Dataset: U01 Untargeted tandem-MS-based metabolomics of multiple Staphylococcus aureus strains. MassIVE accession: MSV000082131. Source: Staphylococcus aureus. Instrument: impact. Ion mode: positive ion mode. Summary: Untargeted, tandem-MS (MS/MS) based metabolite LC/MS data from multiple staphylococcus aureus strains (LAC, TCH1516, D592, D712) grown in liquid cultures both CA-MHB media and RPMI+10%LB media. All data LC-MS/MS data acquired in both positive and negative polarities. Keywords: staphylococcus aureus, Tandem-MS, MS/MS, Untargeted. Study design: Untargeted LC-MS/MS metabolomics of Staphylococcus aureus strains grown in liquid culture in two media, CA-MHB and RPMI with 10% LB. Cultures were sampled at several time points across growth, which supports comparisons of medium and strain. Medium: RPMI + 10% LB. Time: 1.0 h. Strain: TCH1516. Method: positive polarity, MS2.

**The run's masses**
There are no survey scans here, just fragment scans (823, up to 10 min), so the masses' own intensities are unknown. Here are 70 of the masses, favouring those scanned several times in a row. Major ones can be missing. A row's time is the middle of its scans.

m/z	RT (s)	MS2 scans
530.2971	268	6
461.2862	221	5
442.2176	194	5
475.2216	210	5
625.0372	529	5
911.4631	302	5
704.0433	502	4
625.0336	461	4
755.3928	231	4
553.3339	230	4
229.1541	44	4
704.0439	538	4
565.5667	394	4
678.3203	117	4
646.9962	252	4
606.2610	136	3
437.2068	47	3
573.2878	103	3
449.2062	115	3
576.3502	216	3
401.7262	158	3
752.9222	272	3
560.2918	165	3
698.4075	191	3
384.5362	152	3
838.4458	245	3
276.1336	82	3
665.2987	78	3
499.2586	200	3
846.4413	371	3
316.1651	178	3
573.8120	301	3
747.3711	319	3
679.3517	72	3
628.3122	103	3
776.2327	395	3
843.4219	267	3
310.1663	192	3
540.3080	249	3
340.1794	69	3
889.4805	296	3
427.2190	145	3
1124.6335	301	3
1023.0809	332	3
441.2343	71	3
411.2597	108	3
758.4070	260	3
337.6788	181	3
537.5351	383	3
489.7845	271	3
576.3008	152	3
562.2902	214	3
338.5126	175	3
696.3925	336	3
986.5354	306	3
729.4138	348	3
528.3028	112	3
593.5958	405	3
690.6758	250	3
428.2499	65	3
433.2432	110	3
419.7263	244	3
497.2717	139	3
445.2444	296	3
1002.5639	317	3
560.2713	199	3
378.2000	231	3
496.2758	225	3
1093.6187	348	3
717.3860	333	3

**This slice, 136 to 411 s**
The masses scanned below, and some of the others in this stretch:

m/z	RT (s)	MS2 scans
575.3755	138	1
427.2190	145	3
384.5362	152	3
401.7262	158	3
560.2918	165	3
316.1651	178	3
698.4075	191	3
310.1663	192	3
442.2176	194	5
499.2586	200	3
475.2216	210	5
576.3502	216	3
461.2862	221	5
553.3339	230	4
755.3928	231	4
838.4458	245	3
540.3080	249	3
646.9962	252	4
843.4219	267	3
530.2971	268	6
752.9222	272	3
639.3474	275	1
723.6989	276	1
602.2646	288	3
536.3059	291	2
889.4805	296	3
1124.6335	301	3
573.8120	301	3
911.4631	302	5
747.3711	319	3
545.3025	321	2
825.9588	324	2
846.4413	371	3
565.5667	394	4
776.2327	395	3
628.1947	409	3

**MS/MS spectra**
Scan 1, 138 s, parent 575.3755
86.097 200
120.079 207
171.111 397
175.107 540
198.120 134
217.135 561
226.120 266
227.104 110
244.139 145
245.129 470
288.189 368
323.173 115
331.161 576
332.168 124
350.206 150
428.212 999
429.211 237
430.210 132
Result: Tentative composition C26H51N6O8+. Estimated probability 0.82.
Assigned peaks:
  331.161 C13H23N4O6+
  244.139 C9H18N5O3+
  175.107 C7H15N2O3+
  171.111 C8H15N2O2+
  120.079 C8H10N+
  86.097 C5H12N+

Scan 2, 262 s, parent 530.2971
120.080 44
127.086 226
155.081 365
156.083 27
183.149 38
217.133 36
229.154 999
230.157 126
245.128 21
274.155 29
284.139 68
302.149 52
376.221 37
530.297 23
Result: Likely formula C27H39N5O6 ([M+H]+, ion C27H40N5O6+). Estimated probability 0.99.
Structure candidates for C27H39N5O6 [M+H]+, most likely first:
  CCC(C)C(NC(=O)C1CCCN1C(=O)C(Cc1ccccc1)NC(=O)C1CCCN1C(=O)CN)C(=O)O: 0.49
  CC(C)CC(NC(=O)C1CCCN1C(=O)C(Cc1ccccc1)NC(=O)C1CCCN1C(=O)CN)C(=O)O: 0.21
  other: 0.30
Assigned peaks:
  530.297 C27H40N5O6+ precursor
  302.149 C16H20N3O3+
  284.139 C16H18N3O2+
  229.154 C11H21N2O3+
  155.081 C7H11N2O2+
  127.086 C6H11N2O+
  120.080 C8H10N+

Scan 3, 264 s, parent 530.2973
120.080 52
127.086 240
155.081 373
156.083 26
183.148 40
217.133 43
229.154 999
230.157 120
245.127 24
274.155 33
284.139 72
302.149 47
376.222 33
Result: Likely formula C27H39N5O6 ([M+H]+, ion C27H40N5O6+). Estimated probability 0.99. Likely class: Polypeptides.
Structure candidates for C27H39N5O6 [M+H]+, most likely first:
  CCC(C)C(NC(=O)C1CCCN1C(=O)C(Cc1ccccc1)NC(=O)C1CCCN1C(=O)CN)C(=O)O: 0.49
  CC(C)CC(NC(=O)C1CCCN1C(=O)C(Cc1ccccc1)NC(=O)C1CCCN1C(=O)CN)C(=O)O: 0.21
  other: 0.30
Assigned peaks:
  302.149 C16H20N3O3+
  284.139 C16H18N3O2+
  229.154 C11H21N2O3+
  217.133 C13H17N2O+
  183.148 C10H19N2O+
  155.081 C7H11N2O2+
  127.086 C6H11N2O+
  120.080 C8H10N+

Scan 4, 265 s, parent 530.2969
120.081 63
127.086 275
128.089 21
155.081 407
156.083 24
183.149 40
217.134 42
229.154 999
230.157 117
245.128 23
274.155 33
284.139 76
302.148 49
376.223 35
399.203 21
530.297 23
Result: Likely formula C27H39N5O6 ([M+H]+, ion C27H40N5O6+). Estimated probability 0.99. Likely class: Polypeptides.
Structure candidates for C27H39N5O6 [M+H]+, most likely first:
  CCC(C)C(NC(=O)C1CCCN1C(=O)C(Cc1ccccc1)NC(=O)C1CCCN1C(=O)CN)C(=O)O: 0.49
  CC(C)CC(NC(=O)C1CCCN1C(=O)C(Cc1ccccc1)NC(=O)C1CCCN1C(=O)CN)C(=O)O: 0.21
  other: 0.30
Assigned peaks:
  530.297 C27H40N5O6+ precursor
  302.148 C16H20N3O3+
  284.139 C16H18N3O2+
  229.154 C11H21N2O3+
  217.134 C13H17N2O+
  183.149 C10H19N2O+
  155.081 C7H11N2O2+
  127.086 C6H11N2O+
  120.081 C8H10N+

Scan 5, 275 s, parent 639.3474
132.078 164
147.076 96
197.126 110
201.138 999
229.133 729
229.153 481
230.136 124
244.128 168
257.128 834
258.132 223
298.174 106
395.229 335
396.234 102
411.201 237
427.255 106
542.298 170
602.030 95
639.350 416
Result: Likely formula C33H46N6O7 ([M+H]+, ion C33H47N6O7+). Estimated probability 0.77.
Assigned peaks:
  639.350 C33H47N6O7+ precursor
  411.201 C22H27N4O4+
  298.174 C14H24N3O4+
  257.128 C15H17N2O2+
  244.128 C10H18N3O4+
  229.153 C11H21N2O3+
  229.133 C14H17N2O+
  201.138 C13H17N2+
  147.076 C5H11N2O3+

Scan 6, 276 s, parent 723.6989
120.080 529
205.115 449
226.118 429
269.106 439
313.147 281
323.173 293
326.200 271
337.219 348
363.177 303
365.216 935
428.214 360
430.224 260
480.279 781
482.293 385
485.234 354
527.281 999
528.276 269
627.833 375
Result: Fragments with one fitting formula: 120.080 C8H10N+. No confident formula. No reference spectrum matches.

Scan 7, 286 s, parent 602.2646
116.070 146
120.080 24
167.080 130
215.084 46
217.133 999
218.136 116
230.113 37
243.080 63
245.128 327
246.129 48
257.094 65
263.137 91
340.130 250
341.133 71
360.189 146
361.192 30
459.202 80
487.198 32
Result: Likely formula C29H39N5O7S ([M+H]+, ion C29H40N5O7S+). Estimated probability 0.98.
Structure candidates for C29H39N5O7S [M+H]+, most likely first:
  CSCCC(NC(=O)C1CCC(=O)N1)C(=O)N1CCCC1C(=O)NC(Cc1ccccc1)C(=O)N1CCCC1C(=O)O (in silico): 0.22
  other: 0.78
Assigned peaks:
  263.137 C14H19N2O3+
  245.128 C14H17N2O2+
  217.133 C13H17N2O+
  167.080 C8H11N2O2+
  116.070 C5H10NO2+

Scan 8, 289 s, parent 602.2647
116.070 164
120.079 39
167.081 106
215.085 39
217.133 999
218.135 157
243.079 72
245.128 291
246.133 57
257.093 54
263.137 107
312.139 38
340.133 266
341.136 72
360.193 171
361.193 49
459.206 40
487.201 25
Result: Likely formula C29H39N5O7S ([M+H]+, ion C29H40N5O7S+). Estimated probability 0.97.
Structure candidates for C29H39N5O7S [M+H]+, most likely first:
  CSCCC(NC(=O)C1CCC(=O)N1)C(=O)N1CCCC1C(=O)NC(Cc1ccccc1)C(=O)N1CCCC1C(=O)O (in silico): 0.22
  other: 0.78
Assigned peaks:
  263.137 C14H19N2O3+
  245.128 C14H17N2O2+
  217.133 C13H17N2O+
  167.081 C8H11N2O2+
  116.070 C5H10NO2+

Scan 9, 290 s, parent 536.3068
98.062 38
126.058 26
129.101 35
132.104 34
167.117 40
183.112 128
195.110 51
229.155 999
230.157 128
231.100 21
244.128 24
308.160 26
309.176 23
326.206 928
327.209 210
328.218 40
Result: Likely formula C26H41N5O7 ([M+H]+, ion C26H42N5O7+). Estimated probability 0.98. Likely class: Polypeptides.
Structure candidates for C26H41N5O7 [M+H]+, most likely first:
  CCC(C)C(NC(=O)C1CCCN1C(=O)C1CCCN1C(=O)C(NC(=O)C1CCC(=O)N1)C(C)C)C(=O)O (in silico): 0.10
  CC(C)CC(NC(=O)C1CCCN1C(=O)C1CCCN1C(=O)C(NC(=O)C1CCC(=O)N1)C(C)C)C(=O)O (in silico): 0.06
  other: 0.84
Assigned peaks:
  326.206 C16H28N3O4+
  229.155 C11H21N2O3+
  183.112 C9H15N2O2+
  167.117 C9H15N2O+

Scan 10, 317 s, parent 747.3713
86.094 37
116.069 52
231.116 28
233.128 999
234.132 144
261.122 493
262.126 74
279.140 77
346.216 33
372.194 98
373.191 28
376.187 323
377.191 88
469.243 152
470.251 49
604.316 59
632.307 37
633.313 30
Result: Likely formula C39H50N6O9 ([M+H]+, ion C39H51N6O9+). Estimated probability 0.96.
Structure candidates for C39H50N6O9 [M+H]+, most likely first:
  CC(C)CC(NC(=O)C(Cc1ccccc1)NC(=O)C1CCC(=O)N1)C(=O)N1CCCC1C(=O)NC(Cc1ccc(O)cc1)C(=O)N1CCCC1C(=O)O (in silico): 0.18
  other: 0.82
Assigned peaks:
  261.122 C14H17N2O3+
  233.128 C13H17N2O2+
  116.069 C5H10NO2+

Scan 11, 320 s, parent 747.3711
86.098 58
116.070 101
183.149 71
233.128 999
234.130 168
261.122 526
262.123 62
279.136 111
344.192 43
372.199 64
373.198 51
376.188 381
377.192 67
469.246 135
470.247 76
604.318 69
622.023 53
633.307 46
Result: Likely formula C39H50N6O9 ([M+H]+, ion C39H51N6O9+). Estimated probability 0.93. Likely class: Polypeptides.
Assigned peaks:
  470.247 C22H36N3O8+
  376.188 C24H26NO3+
  261.122 C14H17N2O3+
  233.128 C13H17N2O2+
  183.149 C10H19N2O+
  116.070 C5H10NO2+

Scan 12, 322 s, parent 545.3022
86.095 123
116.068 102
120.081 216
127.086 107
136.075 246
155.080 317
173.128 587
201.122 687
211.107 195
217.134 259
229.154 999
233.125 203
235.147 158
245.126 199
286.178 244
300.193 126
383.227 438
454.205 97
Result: Fragments with one fitting formula: 120.081 C8H10N+, 86.095 C5H12N+. Candidate ion formulas, none certain: C24H46N2NaO10+, score 0.11. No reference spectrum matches.

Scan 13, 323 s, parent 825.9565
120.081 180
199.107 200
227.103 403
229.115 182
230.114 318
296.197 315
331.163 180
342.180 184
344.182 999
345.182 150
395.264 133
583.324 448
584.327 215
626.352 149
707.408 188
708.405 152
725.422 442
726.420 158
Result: Fragments with one fitting formula: 120.081 C8H10N+. No confident formula. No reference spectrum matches.

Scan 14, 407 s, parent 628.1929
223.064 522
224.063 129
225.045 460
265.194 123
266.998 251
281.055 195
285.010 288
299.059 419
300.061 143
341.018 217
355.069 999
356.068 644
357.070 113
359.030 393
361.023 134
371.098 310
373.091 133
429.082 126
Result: Reads as siloxane background ion. Estimated probability 0.95.

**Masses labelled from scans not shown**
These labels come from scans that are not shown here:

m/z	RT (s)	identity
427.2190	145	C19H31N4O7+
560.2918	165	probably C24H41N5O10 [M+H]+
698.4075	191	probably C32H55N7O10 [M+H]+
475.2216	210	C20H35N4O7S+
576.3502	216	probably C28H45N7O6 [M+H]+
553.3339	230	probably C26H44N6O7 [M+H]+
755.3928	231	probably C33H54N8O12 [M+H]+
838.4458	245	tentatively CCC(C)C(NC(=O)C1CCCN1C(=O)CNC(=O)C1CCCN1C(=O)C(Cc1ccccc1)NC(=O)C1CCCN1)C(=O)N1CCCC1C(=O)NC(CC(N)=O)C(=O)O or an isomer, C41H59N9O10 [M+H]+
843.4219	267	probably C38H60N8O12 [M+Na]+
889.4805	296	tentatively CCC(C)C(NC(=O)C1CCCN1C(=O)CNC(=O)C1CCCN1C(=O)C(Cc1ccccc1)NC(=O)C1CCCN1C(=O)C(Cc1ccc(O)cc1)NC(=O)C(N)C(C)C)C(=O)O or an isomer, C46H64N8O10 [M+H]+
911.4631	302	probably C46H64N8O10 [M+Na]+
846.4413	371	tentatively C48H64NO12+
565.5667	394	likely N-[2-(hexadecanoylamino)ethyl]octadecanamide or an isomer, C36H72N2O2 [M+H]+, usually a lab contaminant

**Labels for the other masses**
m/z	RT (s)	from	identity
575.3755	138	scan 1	tentatively C26H51N6O8+
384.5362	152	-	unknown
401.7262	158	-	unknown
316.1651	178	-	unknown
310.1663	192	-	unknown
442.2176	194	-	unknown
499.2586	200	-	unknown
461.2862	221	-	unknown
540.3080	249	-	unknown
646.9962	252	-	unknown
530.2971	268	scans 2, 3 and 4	probably C27H39N5O6 [M+H]+
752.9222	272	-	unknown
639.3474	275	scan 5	probably C33H46N6O7 [M+H]+
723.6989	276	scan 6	unknown
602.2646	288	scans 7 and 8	probably C29H39N5O7S [M+H]+
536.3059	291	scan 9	probably C26H41N5O7 [M+H]+
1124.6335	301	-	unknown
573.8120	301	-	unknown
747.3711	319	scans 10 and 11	probably C39H50N6O9 [M+H]+
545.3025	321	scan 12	unknown
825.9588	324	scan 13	unknown
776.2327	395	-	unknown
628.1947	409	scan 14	probably a siloxane background ion